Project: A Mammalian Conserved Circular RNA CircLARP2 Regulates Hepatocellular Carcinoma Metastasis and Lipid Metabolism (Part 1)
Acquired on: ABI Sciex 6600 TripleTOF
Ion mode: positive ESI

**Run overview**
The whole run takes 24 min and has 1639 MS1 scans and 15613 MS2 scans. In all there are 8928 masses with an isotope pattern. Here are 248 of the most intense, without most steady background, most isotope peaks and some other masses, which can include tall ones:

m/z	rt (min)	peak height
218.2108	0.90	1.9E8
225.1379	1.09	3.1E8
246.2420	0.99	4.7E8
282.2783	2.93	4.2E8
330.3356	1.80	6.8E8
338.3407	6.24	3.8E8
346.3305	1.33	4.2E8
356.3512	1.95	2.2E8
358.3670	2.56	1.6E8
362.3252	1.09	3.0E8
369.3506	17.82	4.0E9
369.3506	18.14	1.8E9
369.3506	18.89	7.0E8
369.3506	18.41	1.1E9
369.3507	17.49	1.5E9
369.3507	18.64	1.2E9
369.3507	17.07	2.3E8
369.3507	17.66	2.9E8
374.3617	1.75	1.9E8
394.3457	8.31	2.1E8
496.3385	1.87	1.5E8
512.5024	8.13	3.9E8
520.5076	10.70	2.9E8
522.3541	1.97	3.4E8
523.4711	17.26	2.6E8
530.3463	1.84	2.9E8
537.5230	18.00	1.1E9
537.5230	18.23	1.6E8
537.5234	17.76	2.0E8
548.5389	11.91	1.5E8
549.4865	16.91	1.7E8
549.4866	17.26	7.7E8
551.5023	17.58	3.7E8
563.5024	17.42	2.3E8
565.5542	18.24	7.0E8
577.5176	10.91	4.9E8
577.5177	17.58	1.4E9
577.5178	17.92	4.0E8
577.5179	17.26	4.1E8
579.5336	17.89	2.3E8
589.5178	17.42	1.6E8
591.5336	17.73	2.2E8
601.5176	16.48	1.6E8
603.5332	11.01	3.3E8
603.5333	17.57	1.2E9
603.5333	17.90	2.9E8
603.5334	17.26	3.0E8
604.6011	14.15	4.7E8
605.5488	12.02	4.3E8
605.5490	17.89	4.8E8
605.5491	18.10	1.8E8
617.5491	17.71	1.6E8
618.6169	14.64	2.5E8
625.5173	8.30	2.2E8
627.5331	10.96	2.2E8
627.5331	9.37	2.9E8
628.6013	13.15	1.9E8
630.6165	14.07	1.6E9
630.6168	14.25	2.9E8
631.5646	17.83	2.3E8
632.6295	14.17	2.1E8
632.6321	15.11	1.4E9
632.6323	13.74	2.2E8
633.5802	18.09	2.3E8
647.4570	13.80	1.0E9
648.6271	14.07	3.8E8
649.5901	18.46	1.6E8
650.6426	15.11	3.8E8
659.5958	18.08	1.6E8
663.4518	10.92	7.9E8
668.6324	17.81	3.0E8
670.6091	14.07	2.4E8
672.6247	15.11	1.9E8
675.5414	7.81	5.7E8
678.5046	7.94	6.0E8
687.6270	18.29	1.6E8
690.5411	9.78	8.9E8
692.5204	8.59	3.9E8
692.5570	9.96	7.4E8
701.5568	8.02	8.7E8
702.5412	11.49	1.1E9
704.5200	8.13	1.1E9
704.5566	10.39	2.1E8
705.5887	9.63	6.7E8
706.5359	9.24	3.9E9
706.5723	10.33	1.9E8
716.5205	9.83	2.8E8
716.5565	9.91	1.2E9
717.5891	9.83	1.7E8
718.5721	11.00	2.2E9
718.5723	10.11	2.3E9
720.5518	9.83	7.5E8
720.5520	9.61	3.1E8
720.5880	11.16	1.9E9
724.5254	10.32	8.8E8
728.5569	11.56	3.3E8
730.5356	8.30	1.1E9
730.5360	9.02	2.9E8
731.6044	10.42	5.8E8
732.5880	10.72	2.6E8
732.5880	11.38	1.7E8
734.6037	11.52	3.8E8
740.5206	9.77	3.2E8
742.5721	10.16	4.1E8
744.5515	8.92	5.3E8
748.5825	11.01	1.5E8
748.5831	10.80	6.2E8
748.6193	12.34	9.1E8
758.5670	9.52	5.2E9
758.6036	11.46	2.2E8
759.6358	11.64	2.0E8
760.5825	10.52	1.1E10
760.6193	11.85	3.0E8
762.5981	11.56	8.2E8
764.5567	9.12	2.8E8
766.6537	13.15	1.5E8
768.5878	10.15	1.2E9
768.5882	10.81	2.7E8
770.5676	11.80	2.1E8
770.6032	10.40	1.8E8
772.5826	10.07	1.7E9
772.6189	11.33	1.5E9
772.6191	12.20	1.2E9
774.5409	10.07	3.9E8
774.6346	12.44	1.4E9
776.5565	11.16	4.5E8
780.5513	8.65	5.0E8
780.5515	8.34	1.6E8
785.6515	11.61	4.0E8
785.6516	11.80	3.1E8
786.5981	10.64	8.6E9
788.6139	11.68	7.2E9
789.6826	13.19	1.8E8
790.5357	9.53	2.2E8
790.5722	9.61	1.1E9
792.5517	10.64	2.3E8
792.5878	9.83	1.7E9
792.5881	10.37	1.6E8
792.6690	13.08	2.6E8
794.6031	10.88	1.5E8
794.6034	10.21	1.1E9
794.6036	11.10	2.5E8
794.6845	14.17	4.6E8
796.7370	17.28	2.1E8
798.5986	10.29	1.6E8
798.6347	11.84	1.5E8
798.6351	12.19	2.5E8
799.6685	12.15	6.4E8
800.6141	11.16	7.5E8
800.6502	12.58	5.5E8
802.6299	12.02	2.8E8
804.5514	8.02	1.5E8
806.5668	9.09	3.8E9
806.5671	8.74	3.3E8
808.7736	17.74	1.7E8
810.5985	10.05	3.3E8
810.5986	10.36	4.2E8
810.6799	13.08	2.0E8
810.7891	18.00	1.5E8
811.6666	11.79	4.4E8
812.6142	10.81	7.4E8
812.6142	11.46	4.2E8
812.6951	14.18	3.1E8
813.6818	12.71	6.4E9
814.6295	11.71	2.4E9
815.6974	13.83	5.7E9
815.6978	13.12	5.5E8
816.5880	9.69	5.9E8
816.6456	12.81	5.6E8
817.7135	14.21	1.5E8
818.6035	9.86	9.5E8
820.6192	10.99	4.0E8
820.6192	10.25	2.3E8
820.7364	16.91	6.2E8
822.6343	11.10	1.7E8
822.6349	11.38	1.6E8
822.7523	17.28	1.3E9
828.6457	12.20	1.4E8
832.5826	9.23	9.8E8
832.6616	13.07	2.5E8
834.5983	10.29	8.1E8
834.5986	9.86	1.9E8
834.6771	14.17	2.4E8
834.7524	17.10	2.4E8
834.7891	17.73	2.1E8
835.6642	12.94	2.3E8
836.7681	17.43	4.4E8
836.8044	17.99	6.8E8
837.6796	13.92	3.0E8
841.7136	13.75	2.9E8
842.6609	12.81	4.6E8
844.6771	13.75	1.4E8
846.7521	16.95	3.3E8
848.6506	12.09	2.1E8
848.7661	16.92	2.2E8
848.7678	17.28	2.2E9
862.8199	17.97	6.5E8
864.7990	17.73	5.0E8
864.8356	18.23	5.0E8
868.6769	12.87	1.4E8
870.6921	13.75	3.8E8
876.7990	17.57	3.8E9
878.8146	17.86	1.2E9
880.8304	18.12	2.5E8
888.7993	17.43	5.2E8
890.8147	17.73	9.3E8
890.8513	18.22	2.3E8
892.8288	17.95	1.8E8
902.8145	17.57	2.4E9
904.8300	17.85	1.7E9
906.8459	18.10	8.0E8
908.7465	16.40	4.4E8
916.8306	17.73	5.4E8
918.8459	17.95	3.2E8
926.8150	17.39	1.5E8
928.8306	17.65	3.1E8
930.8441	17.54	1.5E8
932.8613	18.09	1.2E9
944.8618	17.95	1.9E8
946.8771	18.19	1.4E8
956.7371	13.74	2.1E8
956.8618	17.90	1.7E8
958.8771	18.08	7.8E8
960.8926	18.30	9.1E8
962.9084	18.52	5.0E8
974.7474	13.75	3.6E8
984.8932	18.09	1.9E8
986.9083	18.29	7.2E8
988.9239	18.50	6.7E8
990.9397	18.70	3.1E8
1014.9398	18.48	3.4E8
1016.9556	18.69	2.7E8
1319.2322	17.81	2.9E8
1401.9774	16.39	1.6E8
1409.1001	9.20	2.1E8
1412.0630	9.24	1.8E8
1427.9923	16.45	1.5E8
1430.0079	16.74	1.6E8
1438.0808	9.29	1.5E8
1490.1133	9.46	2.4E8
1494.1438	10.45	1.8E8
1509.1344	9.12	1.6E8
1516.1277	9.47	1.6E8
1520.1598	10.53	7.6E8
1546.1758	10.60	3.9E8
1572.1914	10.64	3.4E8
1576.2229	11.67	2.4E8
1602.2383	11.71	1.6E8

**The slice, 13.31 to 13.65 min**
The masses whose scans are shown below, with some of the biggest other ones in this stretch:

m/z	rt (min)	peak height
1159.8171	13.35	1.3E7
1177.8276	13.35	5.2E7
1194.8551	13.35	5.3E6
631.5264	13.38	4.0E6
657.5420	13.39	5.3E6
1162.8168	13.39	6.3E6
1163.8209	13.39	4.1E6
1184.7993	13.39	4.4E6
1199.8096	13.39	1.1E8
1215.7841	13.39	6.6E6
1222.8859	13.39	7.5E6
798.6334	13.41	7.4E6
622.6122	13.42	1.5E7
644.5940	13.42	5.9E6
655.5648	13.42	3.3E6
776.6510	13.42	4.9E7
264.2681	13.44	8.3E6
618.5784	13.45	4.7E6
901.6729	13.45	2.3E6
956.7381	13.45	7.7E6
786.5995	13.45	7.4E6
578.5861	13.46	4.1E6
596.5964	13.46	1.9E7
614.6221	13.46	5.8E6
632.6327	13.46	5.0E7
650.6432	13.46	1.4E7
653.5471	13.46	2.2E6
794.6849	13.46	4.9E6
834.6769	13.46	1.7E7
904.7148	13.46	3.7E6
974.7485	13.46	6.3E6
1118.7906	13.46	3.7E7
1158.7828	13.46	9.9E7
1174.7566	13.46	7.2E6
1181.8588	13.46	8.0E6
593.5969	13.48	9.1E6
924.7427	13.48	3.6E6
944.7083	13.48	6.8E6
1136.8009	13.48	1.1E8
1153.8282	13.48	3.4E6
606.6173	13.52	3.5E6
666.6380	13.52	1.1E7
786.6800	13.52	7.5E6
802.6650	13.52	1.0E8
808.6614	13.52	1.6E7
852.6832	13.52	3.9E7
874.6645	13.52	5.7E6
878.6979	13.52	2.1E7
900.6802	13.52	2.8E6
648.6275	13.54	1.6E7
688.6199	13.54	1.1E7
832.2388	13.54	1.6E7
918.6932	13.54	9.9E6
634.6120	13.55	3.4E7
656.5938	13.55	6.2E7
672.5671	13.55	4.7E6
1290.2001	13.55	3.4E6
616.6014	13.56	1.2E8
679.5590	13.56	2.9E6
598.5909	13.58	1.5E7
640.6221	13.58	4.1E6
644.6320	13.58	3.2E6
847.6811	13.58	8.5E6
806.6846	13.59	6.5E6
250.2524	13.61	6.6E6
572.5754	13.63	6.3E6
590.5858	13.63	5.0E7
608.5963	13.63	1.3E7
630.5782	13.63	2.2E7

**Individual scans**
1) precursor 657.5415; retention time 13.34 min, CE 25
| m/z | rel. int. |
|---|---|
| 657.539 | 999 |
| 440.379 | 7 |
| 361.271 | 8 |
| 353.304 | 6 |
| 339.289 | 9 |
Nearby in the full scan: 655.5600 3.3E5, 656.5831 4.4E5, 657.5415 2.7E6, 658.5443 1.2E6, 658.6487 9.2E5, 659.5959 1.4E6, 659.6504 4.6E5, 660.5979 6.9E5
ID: Ion formula probably C40H74NaO5+. (p = 0.50).
Annotated peaks:
- 657.539 C40H74NaO5+ precursor
- 361.271 C21H38NaO3+
- 339.289 C21H39O3+

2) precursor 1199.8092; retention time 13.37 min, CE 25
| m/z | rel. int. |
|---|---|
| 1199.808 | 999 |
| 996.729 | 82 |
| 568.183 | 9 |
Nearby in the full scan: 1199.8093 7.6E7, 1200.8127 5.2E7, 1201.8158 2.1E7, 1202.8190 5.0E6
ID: Tentatively CCCCCCCCCCCCCC=CC(O)C(COC1OC(CO)C(OC2OC(CO)C(O)C(OC3OC(CO)C(O)C(O)C3NC(C)=O)C2O)C(O)C1O)NC(=O)CCCCCCCCCCCCCCCCCCCCCCC or a related isomer (C62H116N2O18, [M+Na]+). (p = 0.51).
Annotated peaks:
- 1199.808 C62H116N2NaO18+ precursor
- 996.729 C60H100O11+•

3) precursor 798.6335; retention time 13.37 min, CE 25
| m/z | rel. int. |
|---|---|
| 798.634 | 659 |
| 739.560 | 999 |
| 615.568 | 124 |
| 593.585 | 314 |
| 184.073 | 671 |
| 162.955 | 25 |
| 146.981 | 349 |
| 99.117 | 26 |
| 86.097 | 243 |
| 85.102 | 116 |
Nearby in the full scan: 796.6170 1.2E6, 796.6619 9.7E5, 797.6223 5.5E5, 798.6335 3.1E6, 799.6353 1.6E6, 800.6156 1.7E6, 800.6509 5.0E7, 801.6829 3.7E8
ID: Ion C44H90NNaO7P+, likely [M+Na]+ of C44H90NO7P; structure open. (p = 0.75). Likely class: Glycerophospholipids.
Annotated peaks:
- 798.634 C44H90NNaO7P+ precursor
- 739.560 C41H81NaO7P+ loss of C3H9N
- 615.568 C39H76NaO3+ loss of C5H14NO4P
- 593.585 C39H77O3+
- 146.981 C2H5NaO4P+
- 86.097 C5H12N+
- 85.102 C6H13+

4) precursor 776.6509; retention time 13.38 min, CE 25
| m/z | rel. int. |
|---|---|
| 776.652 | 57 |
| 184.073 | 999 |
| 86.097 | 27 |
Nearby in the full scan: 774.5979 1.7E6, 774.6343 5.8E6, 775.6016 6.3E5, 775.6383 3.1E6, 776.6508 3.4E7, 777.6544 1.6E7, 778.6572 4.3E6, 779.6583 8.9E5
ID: Elutes with scan 3, and together they fit one molecule, C44H90NO7P, as [M+Na]+ there and [M+H]+ here. So this ion is probably C44H91NO7P+.
Annotated peaks:
- 776.652 C44H91NO7P+ precursor
- 184.073 C5H15NO4P+

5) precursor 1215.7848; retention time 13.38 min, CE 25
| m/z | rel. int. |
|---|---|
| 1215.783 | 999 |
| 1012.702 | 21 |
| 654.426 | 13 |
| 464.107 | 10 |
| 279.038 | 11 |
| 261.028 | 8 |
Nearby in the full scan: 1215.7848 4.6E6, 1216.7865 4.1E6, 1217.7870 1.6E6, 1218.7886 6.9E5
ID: Elutes with scan 2, and the two masses fit one molecule, C62H116N2O18, as [M+Na]+ there and [M+K]+ here. So this ion is probably C62H116KN2O18+.
Annotated peaks:
- 1215.783 C62H116KN2O18+ precursor
- 279.038 C10H12KN2O5+
- 261.028 C10H10KN2O4+

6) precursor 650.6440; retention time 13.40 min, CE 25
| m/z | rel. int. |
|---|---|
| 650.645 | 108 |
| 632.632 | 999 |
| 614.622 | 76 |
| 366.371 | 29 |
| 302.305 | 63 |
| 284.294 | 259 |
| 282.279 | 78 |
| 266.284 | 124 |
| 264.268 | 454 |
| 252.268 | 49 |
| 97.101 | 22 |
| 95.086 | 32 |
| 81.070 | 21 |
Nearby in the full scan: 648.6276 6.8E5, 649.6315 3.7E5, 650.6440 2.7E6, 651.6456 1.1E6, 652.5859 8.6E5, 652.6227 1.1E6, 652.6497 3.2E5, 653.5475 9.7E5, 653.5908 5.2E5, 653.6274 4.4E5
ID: Level 3: Cer 18:1;O2/24:0 | C42H83NO3 | [M+H]+.
Annotated peaks:
- 650.645 C42H84NO3+ precursor
- 632.632 C42H82NO2+ loss of H2O
- 614.622 C42H80NO+ loss of 2 H2O
- 302.305 C18H40NO2+
- 284.294 C18H38NO+
- 282.279 C18H36NO+
- 266.284 C18H36N+
- 264.268 C18H34N+
- 252.268 C17H34N+

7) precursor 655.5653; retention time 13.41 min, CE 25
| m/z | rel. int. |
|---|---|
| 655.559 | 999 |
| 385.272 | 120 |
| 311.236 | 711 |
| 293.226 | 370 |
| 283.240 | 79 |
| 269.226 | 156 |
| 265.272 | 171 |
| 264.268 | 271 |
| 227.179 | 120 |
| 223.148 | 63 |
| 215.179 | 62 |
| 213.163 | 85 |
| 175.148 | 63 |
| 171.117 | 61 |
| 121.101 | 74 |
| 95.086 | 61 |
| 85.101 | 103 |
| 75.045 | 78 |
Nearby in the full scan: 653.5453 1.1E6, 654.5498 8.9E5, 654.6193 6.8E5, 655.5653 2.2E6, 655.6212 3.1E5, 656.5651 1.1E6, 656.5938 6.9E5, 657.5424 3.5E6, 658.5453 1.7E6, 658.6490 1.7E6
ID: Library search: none. Formula: undetermined. Small ions: 171.117 C13H15+, 121.101 C9H13+, 95.086 C7H11+, 85.101 C6H13+, 75.045 C3H7O2+.

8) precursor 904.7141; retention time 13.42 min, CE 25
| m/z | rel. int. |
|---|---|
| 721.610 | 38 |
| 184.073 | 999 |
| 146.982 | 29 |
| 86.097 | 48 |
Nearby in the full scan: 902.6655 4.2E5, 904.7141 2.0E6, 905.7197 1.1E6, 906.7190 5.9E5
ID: Ion C54H99NO7P+, likely [M+H]+ of C54H98NO7P; structure open. (p = 0.88).
Annotated peaks:
- 184.073 C5H15NO4P+
- 86.097 C5H12N+

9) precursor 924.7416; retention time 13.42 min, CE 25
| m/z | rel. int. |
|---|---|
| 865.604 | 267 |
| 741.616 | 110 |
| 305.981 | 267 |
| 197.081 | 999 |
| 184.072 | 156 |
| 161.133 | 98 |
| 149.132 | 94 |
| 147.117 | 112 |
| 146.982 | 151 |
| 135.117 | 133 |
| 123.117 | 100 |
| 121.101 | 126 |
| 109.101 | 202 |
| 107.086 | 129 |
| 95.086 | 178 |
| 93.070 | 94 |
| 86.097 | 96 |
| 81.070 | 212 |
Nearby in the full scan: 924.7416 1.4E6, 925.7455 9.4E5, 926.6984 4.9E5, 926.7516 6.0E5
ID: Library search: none. Formula: undetermined. Small ions: 161.133 C12H17+, 149.132 C11H17+, 147.117 C11H15+, 135.117 C10H15+, 123.117 C9H15+, 121.101 C9H13+, 109.101 C8H13+, 107.086 C8H11+, 95.086 C7H11+, 93.070 C7H9+, 86.097 C5H12N+, 81.070 C6H9+.

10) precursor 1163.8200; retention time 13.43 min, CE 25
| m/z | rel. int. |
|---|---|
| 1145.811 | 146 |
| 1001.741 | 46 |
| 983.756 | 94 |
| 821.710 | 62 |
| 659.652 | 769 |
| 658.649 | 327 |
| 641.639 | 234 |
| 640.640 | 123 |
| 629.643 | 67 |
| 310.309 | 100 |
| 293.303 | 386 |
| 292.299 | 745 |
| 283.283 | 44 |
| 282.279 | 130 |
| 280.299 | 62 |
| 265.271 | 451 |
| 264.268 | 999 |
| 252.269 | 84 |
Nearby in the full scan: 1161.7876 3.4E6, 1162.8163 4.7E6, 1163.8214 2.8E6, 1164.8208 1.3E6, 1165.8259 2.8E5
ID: Ion formula C62H116NO18+; adduct and structure open. What was isolated is the M+1 isotope of that ion.

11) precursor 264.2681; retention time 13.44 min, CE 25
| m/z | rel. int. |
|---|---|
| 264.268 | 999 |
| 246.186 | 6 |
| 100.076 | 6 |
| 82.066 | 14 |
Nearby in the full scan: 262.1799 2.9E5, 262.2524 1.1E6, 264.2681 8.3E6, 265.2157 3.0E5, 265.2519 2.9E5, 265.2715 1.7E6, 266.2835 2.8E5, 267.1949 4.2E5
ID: Ion formula probably C18H34N+. Possibly formed in the source. (p = 0.59).
Annotated peaks:
- 264.268 C18H34N+ precursor
- 82.066 C5H8N+ loss of C13H26

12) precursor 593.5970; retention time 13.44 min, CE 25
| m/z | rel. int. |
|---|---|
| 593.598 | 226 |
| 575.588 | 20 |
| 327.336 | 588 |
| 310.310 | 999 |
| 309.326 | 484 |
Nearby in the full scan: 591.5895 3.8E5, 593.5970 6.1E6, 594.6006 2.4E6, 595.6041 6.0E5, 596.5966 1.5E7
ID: Likely CCCCCCCCCCCCCCCCCC(=O)NCCNC(=O)CCCCCCCCCCCCCCCCC or a close isomer (C38H76N2O2, [M+H]+). (p = 0.75).
Annotated peaks:
- 593.598 C38H77N2O2+ precursor
- 327.336 C20H43N2O+
- 310.310 C20H40NO+
- 309.326 C20H41N2+

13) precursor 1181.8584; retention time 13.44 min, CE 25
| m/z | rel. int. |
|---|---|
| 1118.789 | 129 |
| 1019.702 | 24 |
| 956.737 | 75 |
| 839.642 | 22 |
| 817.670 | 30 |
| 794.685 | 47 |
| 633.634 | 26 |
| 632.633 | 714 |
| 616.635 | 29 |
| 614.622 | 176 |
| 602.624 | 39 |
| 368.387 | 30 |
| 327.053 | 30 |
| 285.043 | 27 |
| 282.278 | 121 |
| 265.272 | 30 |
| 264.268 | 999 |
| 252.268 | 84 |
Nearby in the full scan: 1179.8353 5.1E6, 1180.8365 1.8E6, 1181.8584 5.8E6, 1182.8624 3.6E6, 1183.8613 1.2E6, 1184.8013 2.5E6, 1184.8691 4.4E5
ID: Tentatively iGb3Cer d18:1/26:0, CCCCCCCCCCCCCC=CC(O)C(COC1OC(CO)C(OC2OC(CO)C(O)C(OC3OC(CO)C(O)C(O)C3O)C2O)C(O)C1O)NC(=O)CCCCCCCCCCCCCCCCCCCCCCCCC or a related isomer (C62H117NO18, [M+NH4]+). (p = 0.53).
Annotated peaks:
- 794.685 C48H92NO7+
- 282.278 C18H36NO+
- 264.268 C18H34N+
- 252.268 C17H34N+

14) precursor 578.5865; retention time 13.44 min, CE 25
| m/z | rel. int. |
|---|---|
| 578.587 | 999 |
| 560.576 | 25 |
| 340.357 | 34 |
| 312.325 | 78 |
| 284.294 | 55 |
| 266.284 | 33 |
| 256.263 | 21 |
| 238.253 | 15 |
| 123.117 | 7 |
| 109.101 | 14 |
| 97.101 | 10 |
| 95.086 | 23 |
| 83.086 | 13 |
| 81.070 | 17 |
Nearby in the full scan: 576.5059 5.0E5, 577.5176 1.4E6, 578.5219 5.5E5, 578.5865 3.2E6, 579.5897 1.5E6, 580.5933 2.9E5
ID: Ion formula C38H76NO2+; adduct and structure open. (p = 1.00). Likely class: Sphingolipids.
Annotated peaks:
- 578.587 C38H76NO2+ precursor
- 560.576 C38H74NO+ loss of H2O
- 340.357 C22H46NO+
- 312.325 C20H42NO+
- 284.294 C18H38NO+
- 266.284 C18H36N+
- 256.263 C16H34NO+
- 238.253 C16H32N+
- 123.117 C9H15+
- 109.101 C8H13+
- 97.101 C7H13+
- 95.086 C7H11+
- 83.086 C6H11+
- 81.070 C6H9+

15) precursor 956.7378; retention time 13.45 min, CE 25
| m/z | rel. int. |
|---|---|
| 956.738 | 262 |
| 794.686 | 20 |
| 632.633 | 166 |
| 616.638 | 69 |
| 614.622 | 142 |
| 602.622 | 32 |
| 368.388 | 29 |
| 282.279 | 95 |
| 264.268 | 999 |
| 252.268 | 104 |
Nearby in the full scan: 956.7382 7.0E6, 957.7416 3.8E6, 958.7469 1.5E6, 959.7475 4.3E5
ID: A weak lead: Hex2Cer 42:1;O2, C54H103NO13, [M+H-H2O]+. (p = 0.67).
Annotated peaks:
- 956.738 C54H102NO12+ precursor
- 632.633 C42H82NO2+
- 616.638 C42H82NO+
- 614.622 C42H80NO+
- 282.279 C18H36NO+
- 264.268 C18H34N+
- 252.268 C17H34N+

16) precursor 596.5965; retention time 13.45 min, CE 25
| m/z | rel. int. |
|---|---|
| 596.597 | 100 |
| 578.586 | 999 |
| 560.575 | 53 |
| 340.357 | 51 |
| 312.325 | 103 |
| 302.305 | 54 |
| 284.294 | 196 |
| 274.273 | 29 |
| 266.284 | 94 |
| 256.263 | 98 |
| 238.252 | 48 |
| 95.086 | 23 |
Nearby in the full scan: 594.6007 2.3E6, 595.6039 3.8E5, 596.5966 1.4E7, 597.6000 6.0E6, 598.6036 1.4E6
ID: Probably Cer 38:0;O2, C38H77NO3, as [M+H]+. (p = 0.82).
Annotated peaks:
- 596.597 C38H78NO3+ precursor
- 578.586 C38H76NO2+ loss of H2O
- 560.575 C38H74NO+ loss of 2 H2O
- 340.357 C22H46NO+
- 312.325 C20H42NO+
- 302.305 C18H40NO2+
- 284.294 C18H38NO+
- 266.284 C18H36N+
- 256.263 C16H34NO+
- 238.252 C16H32N+

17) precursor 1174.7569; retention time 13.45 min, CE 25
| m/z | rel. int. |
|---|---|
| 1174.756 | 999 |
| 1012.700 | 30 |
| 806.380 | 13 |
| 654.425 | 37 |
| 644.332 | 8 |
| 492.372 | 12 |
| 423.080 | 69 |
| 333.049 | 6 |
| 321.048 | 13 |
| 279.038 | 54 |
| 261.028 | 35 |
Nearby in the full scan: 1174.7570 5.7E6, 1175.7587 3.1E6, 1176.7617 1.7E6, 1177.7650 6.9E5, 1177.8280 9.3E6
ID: Ion formula C60H113KNO18+; adduct and structure open. Another ion of the same compound would help confirm this. (p = 0.97).
Annotated peaks:
- 1174.756 C60H113KNO18+ precursor
- 1012.700 C58H101KO11+•
- 492.372 C32H53KO+•
- 321.048 C14H11NO8+•
- 279.038 C12H9NO7+•
- 261.028 C12H7NO6+•

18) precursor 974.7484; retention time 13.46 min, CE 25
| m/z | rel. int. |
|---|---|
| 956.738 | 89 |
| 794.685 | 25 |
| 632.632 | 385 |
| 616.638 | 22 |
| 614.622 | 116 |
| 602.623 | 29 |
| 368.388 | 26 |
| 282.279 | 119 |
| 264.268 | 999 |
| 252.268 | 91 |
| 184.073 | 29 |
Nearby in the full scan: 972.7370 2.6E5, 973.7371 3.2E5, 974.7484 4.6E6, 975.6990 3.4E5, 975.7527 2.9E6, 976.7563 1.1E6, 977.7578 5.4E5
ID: Appears at about the same time as scan 15, and the two masses fit one molecule, C54H103NO13, as [M+H-H2O]+ there and [M+H]+ here. A weak lead: Hex2Cer 42:1;O2, C54H103NO13, [M+H]+. (p = 0.55).
Annotated peaks:
- 956.738 C54H102NO12+ loss of H2O
- 614.622 C42H80NO+
- 282.279 C18H36NO+
- 264.268 C18H34N+
- 252.268 C17H34N+

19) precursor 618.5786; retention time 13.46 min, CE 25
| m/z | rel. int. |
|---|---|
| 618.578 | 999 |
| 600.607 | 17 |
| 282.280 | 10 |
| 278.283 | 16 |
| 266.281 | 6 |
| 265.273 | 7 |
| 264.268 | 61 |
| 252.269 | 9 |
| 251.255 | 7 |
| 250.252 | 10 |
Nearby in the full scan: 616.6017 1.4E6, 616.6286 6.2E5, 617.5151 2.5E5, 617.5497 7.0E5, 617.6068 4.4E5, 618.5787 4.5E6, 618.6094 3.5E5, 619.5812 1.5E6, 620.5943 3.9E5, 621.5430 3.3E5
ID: Comes out with scan 16, and together they fit one molecule, C38H77NO3, as [M+H]+ there and [M+Na]+ here. Probably Cer 38:0;O2, C38H77NO3, as [M+Na]+. Another ion of the same compound would help confirm this. (p = 0.76).
Annotated peaks:
- 618.578 C38H77NNaO3+ precursor
- 282.280 C18H36NO+
- 278.283 C19H36N+
- 264.268 C18H34N+
- 252.269 C17H34N+
- 250.252 C17H32N+

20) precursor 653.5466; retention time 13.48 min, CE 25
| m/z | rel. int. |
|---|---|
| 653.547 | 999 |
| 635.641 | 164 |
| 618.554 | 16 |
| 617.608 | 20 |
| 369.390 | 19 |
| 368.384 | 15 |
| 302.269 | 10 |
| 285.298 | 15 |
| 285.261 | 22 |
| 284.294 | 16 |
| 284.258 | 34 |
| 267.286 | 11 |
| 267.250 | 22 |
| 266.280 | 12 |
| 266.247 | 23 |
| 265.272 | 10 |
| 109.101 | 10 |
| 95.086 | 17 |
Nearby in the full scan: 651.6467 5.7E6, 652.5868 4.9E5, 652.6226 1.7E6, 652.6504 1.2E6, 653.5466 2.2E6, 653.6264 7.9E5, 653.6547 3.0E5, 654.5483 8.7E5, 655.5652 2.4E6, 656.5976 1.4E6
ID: Ion formula probably C43H73O4+. A better scan would help confirm this.

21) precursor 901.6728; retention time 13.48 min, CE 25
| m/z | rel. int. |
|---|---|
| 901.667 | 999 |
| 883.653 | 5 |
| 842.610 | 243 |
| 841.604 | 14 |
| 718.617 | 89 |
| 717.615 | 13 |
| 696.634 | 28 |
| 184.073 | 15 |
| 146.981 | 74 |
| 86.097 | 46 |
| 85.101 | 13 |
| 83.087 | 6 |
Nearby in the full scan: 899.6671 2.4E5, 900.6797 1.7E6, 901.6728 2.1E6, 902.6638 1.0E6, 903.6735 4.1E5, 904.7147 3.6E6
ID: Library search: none. Formula: undetermined. Small ions: 86.097 C5H12N+, 85.101 C6H13+.

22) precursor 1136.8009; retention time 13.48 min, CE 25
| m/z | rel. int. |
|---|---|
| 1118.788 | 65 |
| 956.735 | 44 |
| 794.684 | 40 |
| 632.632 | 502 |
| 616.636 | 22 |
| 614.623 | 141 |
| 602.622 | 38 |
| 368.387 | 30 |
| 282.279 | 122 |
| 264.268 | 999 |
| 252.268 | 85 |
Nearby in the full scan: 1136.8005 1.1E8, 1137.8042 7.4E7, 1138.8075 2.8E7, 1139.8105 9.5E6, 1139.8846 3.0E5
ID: Elutes with scan 17, and the two masses fit one molecule, C60H113NO18, as [M+K]+ there and [M+H]+ here. That would make the ion C60H114NO18+.
Annotated peaks:
- 632.632 C42H82NO2+
- 282.279 C18H36NO+
- 264.268 C18H34N+
- 252.268 C17H34N+
Chance of each structure for C60H113NO18 [M+H]+:
- CCCCCCCCCCCCCC=CC(O)C(COC1OC(CO)C(OC2OC(CO)C(OC3OC(CO)C(O)C(O)C3O)C(O)C2O)C(O)C1O)NC(=O)CCCCCCCCCCCCCCCCCCCCCCC 0.22
- CCCCCCCCCCCCCC=CC(O)C(COC1OC(CO)C(O)C(OC2OC(CO)C(O)C(O)C2O)C1OC1OC(CO)C(O)C(O)C1O)NC(=O)CCCCCCCCCCCCCCCCCCCCCCC 0.11
- CCCCCCCCCCCCCC=CC(O)C(COC1OC(COC2OC(CO)C(OC3OC(CO)C(O)C(O)C3O)C(O)C2O)C(O)C(O)C1O)NC(=O)CCCCCCCCCCCCCCCCCCCCCCC 0.09
- iGb3Cer d18:1/24:0, CCCCCCCCCCCCCC=CC(O)C(COC1OC(CO)C(OC2OC(CO)C(O)C(OC3OC(CO)C(O)C(O)C3O)C2O)C(O)C1O)NC(=O)CCCCCCCCCCCCCCCCCCCCCCC 0.08
- not listed 0.50

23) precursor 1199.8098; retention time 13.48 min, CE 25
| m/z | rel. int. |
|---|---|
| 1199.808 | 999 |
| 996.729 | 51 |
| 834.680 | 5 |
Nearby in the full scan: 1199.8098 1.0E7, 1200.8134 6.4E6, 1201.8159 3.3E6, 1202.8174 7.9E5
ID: Tentatively CCCCCCCCCCCCCC=CC(O)C(COC1OC(CO)C(OC2OC(CO)C(O)C(OC3OC(CO)C(O)C(O)C3NC(C)=O)C2O)C(O)C1O)NC(=O)CCCCCCCCCCCCCCCCCCCCCCC or a related isomer (C62H116N2O18, [M+Na]+). (p = 0.51)

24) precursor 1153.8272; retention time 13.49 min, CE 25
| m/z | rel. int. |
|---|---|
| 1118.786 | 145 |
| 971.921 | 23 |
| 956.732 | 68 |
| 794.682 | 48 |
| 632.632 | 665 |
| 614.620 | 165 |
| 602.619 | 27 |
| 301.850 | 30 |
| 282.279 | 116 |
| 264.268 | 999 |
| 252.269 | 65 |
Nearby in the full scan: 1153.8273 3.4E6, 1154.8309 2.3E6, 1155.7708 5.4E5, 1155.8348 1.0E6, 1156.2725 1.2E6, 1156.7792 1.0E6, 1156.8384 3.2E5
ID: Appears at about the same time as scan 22, and together they fit one molecule, C60H113NO18, as [M+H]+ there and [M+NH4]+ here. That would make the ion C60H117N2O18+.
Annotated peaks:
- 282.279 C18H36NO+
- 264.268 C18H34N+
- 252.269 C17H34N+

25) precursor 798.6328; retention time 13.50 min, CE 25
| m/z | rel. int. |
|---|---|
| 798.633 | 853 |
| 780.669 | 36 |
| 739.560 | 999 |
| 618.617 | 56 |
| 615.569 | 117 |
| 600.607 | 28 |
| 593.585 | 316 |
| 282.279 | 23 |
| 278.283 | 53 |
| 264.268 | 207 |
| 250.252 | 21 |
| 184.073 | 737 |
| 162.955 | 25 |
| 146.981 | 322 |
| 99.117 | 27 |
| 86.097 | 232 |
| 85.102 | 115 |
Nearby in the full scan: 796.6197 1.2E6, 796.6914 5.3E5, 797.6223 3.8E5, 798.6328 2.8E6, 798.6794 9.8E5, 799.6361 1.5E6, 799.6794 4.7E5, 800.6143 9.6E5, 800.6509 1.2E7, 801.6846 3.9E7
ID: Ion C44H90NNaO7P+, likely [M+Na]+ of C44H90NO7P; structure open. (p = 0.75). Likely class: Glycerophospholipids.
Annotated peaks:
- 798.633 C44H90NNaO7P+ precursor
- 739.560 C41H81NaO7P+ loss of C3H9N
- 615.569 C39H76NaO3+ loss of C5H14NO4P
- 593.585 C39H77O3+
- 264.268 C18H34N+
- 146.981 C2H5NaO4P+
- 86.097 C5H12N+
- 85.102 C6H13+

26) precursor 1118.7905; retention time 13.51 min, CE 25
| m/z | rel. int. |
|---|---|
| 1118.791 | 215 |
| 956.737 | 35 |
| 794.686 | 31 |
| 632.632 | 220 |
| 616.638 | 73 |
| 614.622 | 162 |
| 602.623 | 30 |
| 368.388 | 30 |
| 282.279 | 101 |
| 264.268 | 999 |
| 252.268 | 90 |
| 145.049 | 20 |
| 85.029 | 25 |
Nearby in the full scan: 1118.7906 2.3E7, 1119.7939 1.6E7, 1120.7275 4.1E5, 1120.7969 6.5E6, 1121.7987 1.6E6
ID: Appears at about the same time as scan 22, and together they fit one molecule, C60H113NO18, as [M+H]+ there and [M+H-H2O]+ here. Tentatively CCCCCCCCCCCCCC=CC(O)C(COC1OC(CO)C(OC2OC(CO)C(OC3OC(CO)C(O)C(O)C3O)C(O)C2O)C(O)C1O)NC(=O)CCCCCCCCCCCCCCCCCCCCCCC or a related isomer (C60H113NO18, [M+H-H2O]+). (p = 0.53). Likely class: Sphingolipids.
Annotated peaks:
- 1118.791 C60H112NO17+ precursor
- 632.632 C42H82NO2+
- 616.638 C42H82NO+
- 282.279 C18H36NO+
- 264.268 C18H34N+
- 252.268 C17H34N+
Chance of each structure for C60H113NO18 [M+H-H2O]+:
- CCCCCCCCCCCCCC=CC(O)C(COC1OC(CO)C(OC2OC(CO)C(OC3OC(CO)C(O)C(O)C3O)C(O)C2O)C(O)C1O)NC(=O)CCCCCCCCCCCCCCCCCCCCCCC 0.25
- CCCCCCCCCCCCCC=CC(O)C(COC1OC(CO)C(O)C(OC2OC(CO)C(O)C(O)C2O)C1OC1OC(CO)C(O)C(O)C1O)NC(=O)CCCCCCCCCCCCCCCCCCCCCCC 0.07
- CCCCCCCCCCCCCC=CC(O)C(COC1OC(COC2OC(CO)C(OC3OC(CO)C(O)C(O)C3O)C(O)C2O)C(O)C(O)C1O)NC(=O)CCCCCCCCCCCCCCCCCCCCCCC 0.06
- iGb3Cer d18:1/24:0, CCCCCCCCCCCCCC=CC(O)C(COC1OC(CO)C(OC2OC(CO)C(O)C(OC3OC(CO)C(O)C(O)C3O)C2O)C(O)C1O)NC(=O)CCCCCCCCCCCCCCCCCCCCCCC 0.06
- not listed 0.56

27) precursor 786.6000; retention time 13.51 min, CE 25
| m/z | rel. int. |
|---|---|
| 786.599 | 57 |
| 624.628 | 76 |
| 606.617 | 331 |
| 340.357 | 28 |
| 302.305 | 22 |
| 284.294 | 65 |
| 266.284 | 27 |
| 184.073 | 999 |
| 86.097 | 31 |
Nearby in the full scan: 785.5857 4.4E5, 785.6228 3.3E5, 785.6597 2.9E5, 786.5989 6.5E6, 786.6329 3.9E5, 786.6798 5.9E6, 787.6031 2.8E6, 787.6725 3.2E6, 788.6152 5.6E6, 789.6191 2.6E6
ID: PC 36:2, C44H84NO8P, [M+H]+; phosphatidylcholine by its class-specific fragments.
Annotated peaks:
- 786.599 C44H85NO8P+ precursor
- 624.628 C40H82NO3+ loss of C4H3O5P
- 606.617 C40H80NO2+ loss of C4H5O6P
- 284.294 C18H38NO+
- 184.073 C5H15NO4P+

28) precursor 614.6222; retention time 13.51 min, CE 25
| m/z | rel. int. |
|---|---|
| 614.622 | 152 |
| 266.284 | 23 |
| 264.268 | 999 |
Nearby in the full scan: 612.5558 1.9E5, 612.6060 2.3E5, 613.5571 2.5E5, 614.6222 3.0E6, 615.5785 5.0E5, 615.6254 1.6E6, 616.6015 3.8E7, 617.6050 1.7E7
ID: Comes out with scan 15, which has this ion among its fragments, so it may be a piece broken off in the ion source. Without that clue: Probably Cer 42:1;O2, C42H83NO3, as [M+H-2H2O]+. (p = 0.88).
Annotated peaks:
- 614.622 C42H80NO+ precursor
- 264.268 C18H34N+

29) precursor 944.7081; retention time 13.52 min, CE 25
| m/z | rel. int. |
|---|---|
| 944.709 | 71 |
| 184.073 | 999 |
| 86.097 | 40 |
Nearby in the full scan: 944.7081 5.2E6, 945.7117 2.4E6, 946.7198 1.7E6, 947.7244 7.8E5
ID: Ion C56H99NO8P+, likely [M+H]+ of C56H98NO8P; structure open. (p = 0.90).
Annotated peaks:
- 944.709 C56H99NO8P+ precursor
- 184.073 C5H15NO4P+

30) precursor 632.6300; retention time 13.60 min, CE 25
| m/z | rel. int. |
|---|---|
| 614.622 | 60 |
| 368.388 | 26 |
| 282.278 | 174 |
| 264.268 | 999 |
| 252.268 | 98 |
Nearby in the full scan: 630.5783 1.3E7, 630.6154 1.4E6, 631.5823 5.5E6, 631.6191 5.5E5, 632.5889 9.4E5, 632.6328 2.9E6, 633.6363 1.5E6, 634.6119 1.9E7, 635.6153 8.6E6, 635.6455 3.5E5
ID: Elutes with scan 28, and together they fit one molecule, C42H83NO3, as [M+H-2H2O]+ there and [M+H-H2O]+ here. That would make the ion C42H82NO2+.
Annotated peaks:
- 282.278 C18H36NO+
- 264.268 C18H34N+
- 252.268 C17H34N+

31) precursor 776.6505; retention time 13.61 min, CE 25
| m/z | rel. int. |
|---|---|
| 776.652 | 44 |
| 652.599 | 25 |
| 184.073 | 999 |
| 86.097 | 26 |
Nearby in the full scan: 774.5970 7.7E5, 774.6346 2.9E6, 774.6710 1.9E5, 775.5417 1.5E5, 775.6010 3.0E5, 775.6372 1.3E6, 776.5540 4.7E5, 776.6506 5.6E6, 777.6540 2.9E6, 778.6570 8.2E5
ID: This mass peaks at the same time as that of scan 3, and together they fit one molecule, C44H90NO7P, as [M+Na]+ there and [M+H]+ here. ether phosphatidylcholine; PC O-36:0; C44H90NO7P; [M+H]+.
Annotated peaks:
- 776.652 C44H91NO7P+ precursor
- 184.073 C5H15NO4P+

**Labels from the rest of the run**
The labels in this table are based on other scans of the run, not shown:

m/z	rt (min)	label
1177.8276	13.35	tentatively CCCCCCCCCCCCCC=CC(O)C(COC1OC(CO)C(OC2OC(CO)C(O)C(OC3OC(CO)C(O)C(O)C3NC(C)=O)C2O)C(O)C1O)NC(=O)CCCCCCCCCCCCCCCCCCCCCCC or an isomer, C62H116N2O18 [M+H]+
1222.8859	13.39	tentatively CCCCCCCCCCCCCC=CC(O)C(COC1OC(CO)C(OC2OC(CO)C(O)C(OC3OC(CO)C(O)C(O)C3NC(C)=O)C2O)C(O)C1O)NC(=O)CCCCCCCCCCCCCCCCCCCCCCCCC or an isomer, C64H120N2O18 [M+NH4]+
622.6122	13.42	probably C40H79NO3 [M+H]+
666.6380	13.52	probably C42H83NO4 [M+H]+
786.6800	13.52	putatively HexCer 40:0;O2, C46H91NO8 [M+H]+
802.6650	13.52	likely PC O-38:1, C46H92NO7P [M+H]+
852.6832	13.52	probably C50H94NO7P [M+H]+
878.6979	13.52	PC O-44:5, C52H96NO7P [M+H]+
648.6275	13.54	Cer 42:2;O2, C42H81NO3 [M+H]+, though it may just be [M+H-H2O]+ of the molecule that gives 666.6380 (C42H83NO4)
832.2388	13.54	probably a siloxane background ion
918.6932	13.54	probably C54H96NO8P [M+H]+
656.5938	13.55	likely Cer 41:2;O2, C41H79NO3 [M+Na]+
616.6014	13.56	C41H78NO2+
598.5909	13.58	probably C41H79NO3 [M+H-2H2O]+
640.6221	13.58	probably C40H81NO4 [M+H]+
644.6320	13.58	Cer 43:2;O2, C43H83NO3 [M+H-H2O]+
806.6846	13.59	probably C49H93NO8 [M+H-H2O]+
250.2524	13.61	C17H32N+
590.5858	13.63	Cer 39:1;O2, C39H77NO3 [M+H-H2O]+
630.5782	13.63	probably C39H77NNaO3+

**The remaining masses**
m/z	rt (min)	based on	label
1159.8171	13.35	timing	probably [M+H-H2O]+ of the molecule that gives 1177.8276 (C62H116N2O18)
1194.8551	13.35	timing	probably [M+NH4]+ of the molecule that gives 1177.8276 (C62H116N2O18)
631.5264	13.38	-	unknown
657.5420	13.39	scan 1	tentatively C40H74NaO5+
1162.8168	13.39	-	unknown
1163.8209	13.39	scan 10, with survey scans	probably an isotope peak of 1162.8168
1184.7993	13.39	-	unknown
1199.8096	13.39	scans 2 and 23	tentatively CCCCCCCCCCCCCC=CC(O)C(COC1OC(CO)C(OC2OC(CO)C(O)C(OC3OC(CO)C(O)C(O)C3NC(C)=O)C2O)C(O)C1O)NC(=O)CCCCCCCCCCCCCCCCCCCCCCC or an isomer, C62H116N2O18 [M+Na]+
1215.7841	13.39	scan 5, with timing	probably [M+K]+ of the molecule that gives 1199.8096 (C62H116N2O18)
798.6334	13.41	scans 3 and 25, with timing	probably [M+Na]+ of the molecule that gives 776.6510 (PC O-36:0)
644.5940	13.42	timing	probably [M+Na]+ of the molecule that gives 622.6122 (C40H79NO3)
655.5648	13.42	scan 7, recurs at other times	unknown (perhaps background, or a peak's tail)
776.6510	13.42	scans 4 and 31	PC O-36:0, C44H90NO7P [M+H]+
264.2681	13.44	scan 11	tentatively C18H34N+
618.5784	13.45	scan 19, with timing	probably [M+Na]+ of the molecule that gives 596.5964 (likely Cer 38:0;O2)
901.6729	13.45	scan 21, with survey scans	probably an isotope peak of 900.6802
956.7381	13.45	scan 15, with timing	probably [M+H-H2O]+ of the molecule that gives 974.7485 (tentatively Hex2Cer 42:1;O2)
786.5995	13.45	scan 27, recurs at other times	PC 36:2, C44H84NO8P [M+H]+ (perhaps background, or a peak's tail)
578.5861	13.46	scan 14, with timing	probably [M+H-H2O]+ of the molecule that gives 596.5964 (likely Cer 38:0;O2)
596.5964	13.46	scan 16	likely Cer 38:0;O2, C38H77NO3 [M+H]+
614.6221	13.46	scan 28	likely Cer 42:1;O2, C42H83NO3 [M+H-2H2O]+
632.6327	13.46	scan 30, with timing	probably [M+H-H2O]+ of the molecule that gives 614.6221 (likely Cer 42:1;O2)
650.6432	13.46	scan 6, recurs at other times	Cer 18:1;O2/24:0, C42H83NO3 [M+H]+ (perhaps background, or a peak's tail)
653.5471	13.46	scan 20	tentatively C43H73O4+
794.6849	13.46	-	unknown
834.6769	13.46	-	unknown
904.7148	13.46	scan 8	probably C54H98NO7P [M+H]+
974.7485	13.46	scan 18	tentatively Hex2Cer 42:1;O2, C54H103NO13 [M+H]+
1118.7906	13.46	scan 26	tentatively CCCCCCCCCCCCCC=CC(O)C(COC1OC(CO)C(OC2OC(CO)C(OC3OC(CO)C(O)C(O)C3O)C(O)C2O)C(O)C1O)NC(=O)CCCCCCCCCCCCCCCCCCCCCCC or an isomer, C60H113NO18 [M+H-H2O]+
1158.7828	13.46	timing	probably [M+Na]+ of the molecule that gives 1118.7906 (C60H113NO18)
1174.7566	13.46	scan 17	probably C60H113KNO18+
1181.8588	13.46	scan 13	tentatively iGb3Cer d18:1/26:0 or an isomer, C62H117NO18 [M+NH4]+
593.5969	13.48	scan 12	likely CCCCCCCCCCCCCCCCCC(=O)NCCNC(=O)CCCCCCCCCCCCCCCCC or an isomer, C38H76N2O2 [M+H]+, usually a lab contaminant
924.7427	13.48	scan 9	unknown
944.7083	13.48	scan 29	probably C56H98NO8P [M+H]+
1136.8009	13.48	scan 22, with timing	probably [M+H]+ of the molecule that gives 1118.7906 (C60H113NO18)
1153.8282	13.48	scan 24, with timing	probably [M+NH4]+ of the molecule that gives 1118.7906 (C60H113NO18)
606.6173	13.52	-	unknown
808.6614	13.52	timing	probably [M+Na]+ of the molecule that gives 786.6800 (putatively HexCer 40:0;O2)
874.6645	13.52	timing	probably [M+Na]+ of the molecule that gives 852.6832 (C50H94NO7P)
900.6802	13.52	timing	probably [M+Na]+ of the molecule that gives 878.6979 (PC O-44:5)
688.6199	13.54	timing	probably [M+Na]+ of the molecule that gives 666.6380 (C42H83NO4)
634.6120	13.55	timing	probably [M+H]+ of the molecule that gives 656.5938 (likely Cer 41:2;O2)
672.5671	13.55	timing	probably [M+K]+ of the molecule that gives 656.5938 (likely Cer 41:2;O2)
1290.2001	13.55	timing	probably [2M+Na]+ of the molecule that gives 656.5938 (likely Cer 41:2;O2)
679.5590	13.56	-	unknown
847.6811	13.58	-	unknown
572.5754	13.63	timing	probably [M+H-2H2O]+ of the molecule that gives 590.5858 (Cer 39:1;O2)
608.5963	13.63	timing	probably [M+H]+ of the molecule that gives 590.5858 (Cer 39:1;O2)

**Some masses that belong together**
- At 13.35 min, 3 masses probably come from one molecule, tentatively CCCCCCCCCCCCCC=CC(O)C(COC1OC(CO)C(OC2OC(CO)C(O)C(OC3OC(CO)C(O)C(O)C3NC(C)=O)C2O)C(O)C1O)NC(=O)CCCCCCCCCCCCCCCCCCCCCCC or an isomer (C62H116N2O18): 1177.8276 [M+H]+, 1194.8551 [M+NH4]+ and 1159.8171 [M+H-H2O]+.
- At 13.39 min, 2 masses probably come from one molecule, tentatively CCCCCCCCCCCCCC=CC(O)C(COC1OC(CO)C(OC2OC(CO)C(O)C(OC3OC(CO)C(O)C(O)C3NC(C)=O)C2O)C(O)C1O)NC(=O)CCCCCCCCCCCCCCCCCCCCCCC or an isomer (C62H116N2O18): 1199.8096 [M+Na]+ and 1215.7841 [M+K]+.
- At 13.42 min, 2 masses probably come from one molecule, PC O-36:0 (C44H90NO7P): 776.6510 [M+H]+ and 798.6334 [M+Na]+.
- At 13.42 min, 2 masses probably come from one molecule, C40H79NO3: 622.6122 [M+H]+ and 644.5940 [M+Na]+.
- At 13.46 min, 3 masses probably come from one molecule, likely Cer 38:0;O2 (C38H77NO3): 596.5964 [M+H]+, 618.5784 [M+Na]+ and 578.5861 [M+H-H2O]+.
- At 13.46 min, 2 masses probably come from one molecule, likely Cer 42:1;O2 (C42H83NO3): 614.6221 [M+H-2H2O]+ and 632.6327 [M+H-H2O]+.
- At 13.46 min, 2 masses probably come from one molecule, tentatively Hex2Cer 42:1;O2 (C54H103NO13): 974.7485 [M+H]+ and 956.7381 [M+H-H2O]+.
- At 13.46 min, 4 masses probably come from one molecule, tentatively CCCCCCCCCCCCCC=CC(O)C(COC1OC(CO)C(OC2OC(CO)C(OC3OC(CO)C(O)C(O)C3O)C(O)C2O)C(O)C1O)NC(=O)CCCCCCCCCCCCCCCCCCCCCCC or an isomer (C60H113NO18): 1118.7906 [M+H-H2O]+, 1136.8009 [M+H]+, 1158.7828 [M+Na]+ and 1153.8282 [M+NH4]+.
- At 13.52 min, 2 masses probably come from one molecule, PC O-44:5 (C52H96NO7P): 878.6979 [M+H]+ and 900.6802 [M+Na]+.
- At 13.52 min, 2 masses probably come from one molecule, putatively HexCer 40:0;O2 (C46H91NO8): 786.6800 [M+H]+ and 808.6614 [M+Na]+.
- At 13.52 min, 2 masses probably come from one molecule, C50H94NO7P: 852.6832 [M+H]+ and 874.6645 [M+Na]+.
- At 13.52 min, 2 masses probably come from one molecule, C42H83NO4: 666.6380 [M+H]+ and 688.6199 [M+Na]+.
- At 13.55 min, 4 masses probably come from one molecule, likely Cer 41:2;O2 (C41H79NO3): 656.5938 [M+Na]+, 634.6120 [M+H]+, 672.5671 [M+K]+ and 1290.2001 [2M+Na]+.
- At 13.63 min, 3 masses probably come from one molecule, Cer 39:1;O2 (C39H77NO3): 590.5858 [M+H-H2O]+, 608.5963 [M+H]+ and 572.5754 [M+H-2H2O]+.